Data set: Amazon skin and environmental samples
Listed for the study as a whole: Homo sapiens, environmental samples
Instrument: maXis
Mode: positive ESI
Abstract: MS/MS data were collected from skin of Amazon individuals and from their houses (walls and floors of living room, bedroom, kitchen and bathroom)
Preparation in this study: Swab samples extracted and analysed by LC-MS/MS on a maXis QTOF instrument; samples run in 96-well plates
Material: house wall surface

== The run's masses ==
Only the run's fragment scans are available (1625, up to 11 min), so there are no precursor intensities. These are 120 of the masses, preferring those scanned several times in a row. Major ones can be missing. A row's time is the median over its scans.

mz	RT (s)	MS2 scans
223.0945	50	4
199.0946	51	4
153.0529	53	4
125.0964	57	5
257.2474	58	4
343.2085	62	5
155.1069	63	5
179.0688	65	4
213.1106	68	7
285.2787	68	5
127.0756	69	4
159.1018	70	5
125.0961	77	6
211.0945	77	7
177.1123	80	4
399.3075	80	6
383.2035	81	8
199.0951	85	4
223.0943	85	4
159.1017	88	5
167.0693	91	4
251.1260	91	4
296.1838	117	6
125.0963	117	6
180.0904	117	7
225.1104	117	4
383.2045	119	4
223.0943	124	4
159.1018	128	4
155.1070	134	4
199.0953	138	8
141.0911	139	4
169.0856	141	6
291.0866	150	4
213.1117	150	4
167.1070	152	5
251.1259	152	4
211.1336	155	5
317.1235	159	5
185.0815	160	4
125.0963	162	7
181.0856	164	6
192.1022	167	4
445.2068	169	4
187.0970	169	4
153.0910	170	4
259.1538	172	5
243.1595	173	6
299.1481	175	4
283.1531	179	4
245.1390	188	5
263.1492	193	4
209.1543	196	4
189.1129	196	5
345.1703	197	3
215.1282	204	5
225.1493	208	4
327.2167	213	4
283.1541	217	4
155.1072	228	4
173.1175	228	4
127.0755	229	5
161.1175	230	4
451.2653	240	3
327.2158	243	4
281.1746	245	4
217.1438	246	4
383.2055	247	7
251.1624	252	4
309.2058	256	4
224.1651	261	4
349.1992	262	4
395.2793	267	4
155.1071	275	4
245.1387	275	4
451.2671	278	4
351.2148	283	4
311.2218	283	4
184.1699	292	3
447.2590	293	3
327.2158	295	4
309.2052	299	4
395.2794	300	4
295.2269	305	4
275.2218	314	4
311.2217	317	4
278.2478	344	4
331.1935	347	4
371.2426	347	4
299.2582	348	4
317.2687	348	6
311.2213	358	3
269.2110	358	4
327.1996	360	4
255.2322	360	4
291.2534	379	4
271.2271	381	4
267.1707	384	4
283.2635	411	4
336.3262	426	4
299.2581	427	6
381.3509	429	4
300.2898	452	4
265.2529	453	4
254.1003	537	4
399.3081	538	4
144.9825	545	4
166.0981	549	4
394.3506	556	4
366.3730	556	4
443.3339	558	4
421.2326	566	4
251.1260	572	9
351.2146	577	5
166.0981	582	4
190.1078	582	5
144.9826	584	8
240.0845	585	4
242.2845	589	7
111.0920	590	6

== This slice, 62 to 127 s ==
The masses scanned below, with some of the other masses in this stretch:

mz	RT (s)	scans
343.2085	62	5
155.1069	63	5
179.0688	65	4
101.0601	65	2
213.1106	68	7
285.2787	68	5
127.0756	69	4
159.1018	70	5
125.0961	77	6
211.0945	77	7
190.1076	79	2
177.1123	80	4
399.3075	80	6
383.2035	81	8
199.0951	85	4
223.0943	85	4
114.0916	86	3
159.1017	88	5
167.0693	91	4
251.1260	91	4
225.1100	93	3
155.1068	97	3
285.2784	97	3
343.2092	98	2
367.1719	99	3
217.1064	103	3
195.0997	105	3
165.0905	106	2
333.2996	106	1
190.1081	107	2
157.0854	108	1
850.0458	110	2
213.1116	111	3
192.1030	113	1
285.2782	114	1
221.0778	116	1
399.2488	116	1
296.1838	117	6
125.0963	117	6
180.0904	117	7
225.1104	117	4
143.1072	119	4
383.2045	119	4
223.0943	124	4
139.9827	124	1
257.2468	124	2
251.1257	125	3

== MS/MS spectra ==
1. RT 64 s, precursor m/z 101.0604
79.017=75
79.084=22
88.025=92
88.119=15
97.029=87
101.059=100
No formula scored well. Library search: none.

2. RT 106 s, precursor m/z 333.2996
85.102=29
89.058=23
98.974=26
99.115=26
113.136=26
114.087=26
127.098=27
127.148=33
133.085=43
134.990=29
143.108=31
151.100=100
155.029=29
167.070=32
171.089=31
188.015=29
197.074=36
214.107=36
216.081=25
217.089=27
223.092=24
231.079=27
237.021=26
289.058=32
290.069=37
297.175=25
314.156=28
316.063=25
Tentative composition C19H41O4+. This spectrum alone may not be enough to confirm it. Much of the strong signal is not assigned to this ion.

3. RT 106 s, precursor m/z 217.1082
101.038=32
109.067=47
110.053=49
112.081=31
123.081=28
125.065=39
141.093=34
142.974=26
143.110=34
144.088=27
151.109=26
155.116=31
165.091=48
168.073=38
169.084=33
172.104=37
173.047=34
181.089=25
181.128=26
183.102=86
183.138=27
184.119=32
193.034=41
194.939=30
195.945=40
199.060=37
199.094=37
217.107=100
No formula scored well. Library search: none.

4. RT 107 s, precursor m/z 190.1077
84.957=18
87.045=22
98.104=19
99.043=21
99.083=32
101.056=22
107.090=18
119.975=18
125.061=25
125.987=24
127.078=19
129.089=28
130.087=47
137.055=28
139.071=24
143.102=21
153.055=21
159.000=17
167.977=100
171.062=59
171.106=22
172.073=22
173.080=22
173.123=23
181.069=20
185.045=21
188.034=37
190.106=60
Tentative composition C8H16NO4+. Much of the strong signal is not assigned to this ion.

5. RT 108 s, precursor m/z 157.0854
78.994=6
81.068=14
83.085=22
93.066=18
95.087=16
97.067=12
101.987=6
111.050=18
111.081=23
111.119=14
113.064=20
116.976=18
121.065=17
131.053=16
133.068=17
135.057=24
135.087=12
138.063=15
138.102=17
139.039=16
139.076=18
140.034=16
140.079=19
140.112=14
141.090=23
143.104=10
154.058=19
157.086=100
Tentative composition C8H13O3+. Much of the strong signal is not assigned to this ion.

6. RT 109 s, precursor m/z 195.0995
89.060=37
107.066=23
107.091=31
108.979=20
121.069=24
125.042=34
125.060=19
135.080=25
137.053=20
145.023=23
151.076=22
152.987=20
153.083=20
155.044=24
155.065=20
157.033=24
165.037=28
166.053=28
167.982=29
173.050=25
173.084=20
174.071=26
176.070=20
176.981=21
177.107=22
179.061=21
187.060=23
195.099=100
Tentative composition C9H16NaO3+. A better scan would help confirm this. Much of the strong signal is not assigned to this ion.

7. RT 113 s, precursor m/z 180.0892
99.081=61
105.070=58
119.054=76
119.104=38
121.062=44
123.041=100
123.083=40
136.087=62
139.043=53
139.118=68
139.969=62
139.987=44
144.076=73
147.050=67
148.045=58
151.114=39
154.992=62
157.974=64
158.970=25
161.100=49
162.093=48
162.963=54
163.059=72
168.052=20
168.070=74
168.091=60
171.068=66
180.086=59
By mass alone: 136.087 C7H10N3+, 105.070 C8H9+, 99.081 C6H11O+. No formula scored well. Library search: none.

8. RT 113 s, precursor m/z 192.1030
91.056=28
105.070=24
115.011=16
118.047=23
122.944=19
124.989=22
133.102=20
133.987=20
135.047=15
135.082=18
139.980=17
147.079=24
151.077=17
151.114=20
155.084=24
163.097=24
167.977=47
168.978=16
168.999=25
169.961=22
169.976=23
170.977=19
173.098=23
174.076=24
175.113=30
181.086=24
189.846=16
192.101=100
Tentative composition C11H14NO2+. A better scan would help confirm this. Much of the strong signal is not assigned to this ion.

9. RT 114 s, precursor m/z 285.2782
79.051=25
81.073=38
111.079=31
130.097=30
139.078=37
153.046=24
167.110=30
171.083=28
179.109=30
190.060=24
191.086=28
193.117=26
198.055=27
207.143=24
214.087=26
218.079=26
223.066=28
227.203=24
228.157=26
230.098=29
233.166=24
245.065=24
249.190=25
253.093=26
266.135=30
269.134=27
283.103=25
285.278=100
Tentative composition C18H37O2+. A better scan would help confirm this. Much of the strong signal is not assigned to this ion.

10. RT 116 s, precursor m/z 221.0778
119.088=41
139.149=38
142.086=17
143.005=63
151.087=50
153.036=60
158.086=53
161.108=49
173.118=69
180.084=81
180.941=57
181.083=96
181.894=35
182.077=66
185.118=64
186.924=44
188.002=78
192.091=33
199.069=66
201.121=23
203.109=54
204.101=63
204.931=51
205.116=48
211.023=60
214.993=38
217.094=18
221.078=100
Tentative composition C10H14NaO4+. This ion alone may not settle the call. Much of the strong signal is not assigned to this ion.

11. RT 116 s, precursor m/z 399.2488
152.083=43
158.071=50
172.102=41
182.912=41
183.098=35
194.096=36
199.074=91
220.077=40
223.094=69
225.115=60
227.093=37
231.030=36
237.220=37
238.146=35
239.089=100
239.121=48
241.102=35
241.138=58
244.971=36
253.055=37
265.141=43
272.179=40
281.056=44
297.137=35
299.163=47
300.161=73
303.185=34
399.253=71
Tentative composition C18H40O7P+. This spectrum alone may not be enough to confirm it. Much of the strong signal is not assigned to this ion.

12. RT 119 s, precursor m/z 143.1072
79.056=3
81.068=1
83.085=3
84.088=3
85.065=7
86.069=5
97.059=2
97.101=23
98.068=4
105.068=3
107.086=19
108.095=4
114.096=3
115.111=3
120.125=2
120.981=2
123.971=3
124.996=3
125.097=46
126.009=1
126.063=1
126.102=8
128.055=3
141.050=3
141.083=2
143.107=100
Likely formula C8H14O2 ([M+H]+, ion C8H15O2+). A better scan would help confirm this.
Candidates for C8H14O2 [M+H]+, with the chance of each:
gamma-Octanolactone, CCCCC1CCC(=O)O1 9%
3,6-Octanedione, CCC(=O)CCC(=O)CC 4%
6-methylheptane-2,5-dione, CC(=O)CCC(=O)C(C)C 3%
3-methylheptane-2,6-dione, CC(=O)CCC(C)C(C)=O 3%
2,5-Octanedione, CCCC(=O)CCC(C)=O 3%
not listed 78%
Peak formulas, by exact mass:
m/z 83.085 C6H11+ (loss of C2H4O2)
m/z 85.065 C5H9O+ (loss of C3H6O)
m/z 97.101 C7H13+ (loss of CH2O2)
m/z 107.086 C8H11+ (loss of 2 H2O)
m/z 115.111 C7H15O+ (loss of CO)
m/z 125.097 C8H13O+ (loss of H2O)
m/z 143.107 C8H15O2+ (precursor)

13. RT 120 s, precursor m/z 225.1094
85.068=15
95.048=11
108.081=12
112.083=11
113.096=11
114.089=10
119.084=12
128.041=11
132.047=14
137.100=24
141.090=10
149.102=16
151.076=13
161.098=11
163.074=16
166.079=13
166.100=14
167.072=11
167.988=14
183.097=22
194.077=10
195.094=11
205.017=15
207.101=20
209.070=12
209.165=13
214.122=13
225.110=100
Tentative composition C10H18NaO4+. A better scan would help confirm this.

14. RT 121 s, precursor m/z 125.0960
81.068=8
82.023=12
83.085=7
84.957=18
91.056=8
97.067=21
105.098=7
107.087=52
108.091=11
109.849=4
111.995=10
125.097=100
Composition C8H13O+; not identified further. A better scan would help confirm this.

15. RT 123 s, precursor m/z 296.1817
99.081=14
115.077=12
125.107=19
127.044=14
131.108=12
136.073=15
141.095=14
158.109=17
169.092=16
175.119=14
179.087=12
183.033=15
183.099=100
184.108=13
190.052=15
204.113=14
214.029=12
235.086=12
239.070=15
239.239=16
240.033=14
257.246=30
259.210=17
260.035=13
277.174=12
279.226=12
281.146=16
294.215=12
By mass alone: 131.108 C7H15O2+, 99.081 C6H11O+. No formula scored well. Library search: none.

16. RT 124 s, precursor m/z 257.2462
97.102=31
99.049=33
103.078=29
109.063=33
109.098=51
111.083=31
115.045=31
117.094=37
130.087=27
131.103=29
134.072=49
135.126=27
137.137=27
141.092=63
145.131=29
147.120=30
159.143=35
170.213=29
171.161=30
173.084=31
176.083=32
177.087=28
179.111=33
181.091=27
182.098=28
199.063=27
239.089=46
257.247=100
Tentative composition C16H33O2+. A better scan would help confirm this. Much of the strong signal is not assigned to this ion.

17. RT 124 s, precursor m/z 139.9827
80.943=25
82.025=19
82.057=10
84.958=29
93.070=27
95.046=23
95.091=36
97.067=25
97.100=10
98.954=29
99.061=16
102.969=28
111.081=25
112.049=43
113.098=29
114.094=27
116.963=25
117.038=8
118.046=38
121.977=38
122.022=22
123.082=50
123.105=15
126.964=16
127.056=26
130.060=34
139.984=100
No formula scored well. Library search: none.

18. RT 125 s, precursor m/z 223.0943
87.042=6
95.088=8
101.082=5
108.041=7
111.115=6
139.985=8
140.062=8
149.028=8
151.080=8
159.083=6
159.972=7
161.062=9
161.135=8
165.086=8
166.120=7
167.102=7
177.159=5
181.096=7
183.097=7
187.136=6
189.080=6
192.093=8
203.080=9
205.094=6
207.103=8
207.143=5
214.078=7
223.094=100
Tentative composition C10H16NaO4+. A better scan would help confirm this.

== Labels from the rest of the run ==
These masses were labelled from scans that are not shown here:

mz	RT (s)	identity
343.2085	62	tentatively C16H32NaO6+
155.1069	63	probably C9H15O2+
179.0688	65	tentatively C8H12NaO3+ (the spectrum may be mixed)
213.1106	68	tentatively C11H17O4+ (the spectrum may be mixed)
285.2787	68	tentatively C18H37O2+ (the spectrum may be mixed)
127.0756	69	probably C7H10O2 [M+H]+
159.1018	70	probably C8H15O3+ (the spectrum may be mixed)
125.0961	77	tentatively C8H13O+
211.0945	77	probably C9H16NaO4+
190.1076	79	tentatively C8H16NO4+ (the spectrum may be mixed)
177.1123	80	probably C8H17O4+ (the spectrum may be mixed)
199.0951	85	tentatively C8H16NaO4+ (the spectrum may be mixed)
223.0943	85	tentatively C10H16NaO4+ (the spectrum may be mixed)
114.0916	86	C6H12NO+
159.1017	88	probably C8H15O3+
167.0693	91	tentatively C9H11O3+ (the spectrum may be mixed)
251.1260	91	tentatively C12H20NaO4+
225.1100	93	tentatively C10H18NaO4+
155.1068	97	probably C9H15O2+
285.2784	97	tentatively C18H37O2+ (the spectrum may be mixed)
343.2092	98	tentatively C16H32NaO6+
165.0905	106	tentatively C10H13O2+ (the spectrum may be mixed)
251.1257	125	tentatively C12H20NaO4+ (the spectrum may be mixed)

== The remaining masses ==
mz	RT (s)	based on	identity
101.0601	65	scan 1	unknown
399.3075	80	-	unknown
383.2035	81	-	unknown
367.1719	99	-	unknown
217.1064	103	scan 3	unknown
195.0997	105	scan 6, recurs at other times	tentatively C9H16NaO3+ (the spectrum may be mixed) (perhaps background, or a peak's tail)
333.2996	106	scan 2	tentatively C19H41O4+ (the spectrum may be mixed)
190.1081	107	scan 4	tentatively C8H16NO4+ (the spectrum may be mixed)
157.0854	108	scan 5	tentatively C8H13O3+ (the spectrum may be mixed)
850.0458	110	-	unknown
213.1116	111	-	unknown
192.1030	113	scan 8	tentatively C11H14NO2+ (the spectrum may be mixed)
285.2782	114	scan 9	tentatively C18H37O2+ (the spectrum may be mixed)
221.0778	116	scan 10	tentatively C10H14NaO4+ (the spectrum may be mixed)
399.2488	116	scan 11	tentatively C18H40O7P+ (the spectrum may be mixed)
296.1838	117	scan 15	unknown
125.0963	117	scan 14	probably C8H13O+
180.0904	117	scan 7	unknown
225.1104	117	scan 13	tentatively C10H18NaO4+
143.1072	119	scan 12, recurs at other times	probably C8H14O2 [M+H]+ (perhaps background, or a peak's tail)
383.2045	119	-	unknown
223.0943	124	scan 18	tentatively C10H16NaO4+
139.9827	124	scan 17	unknown
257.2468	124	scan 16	tentatively C16H33O2+ (the spectrum may be mixed)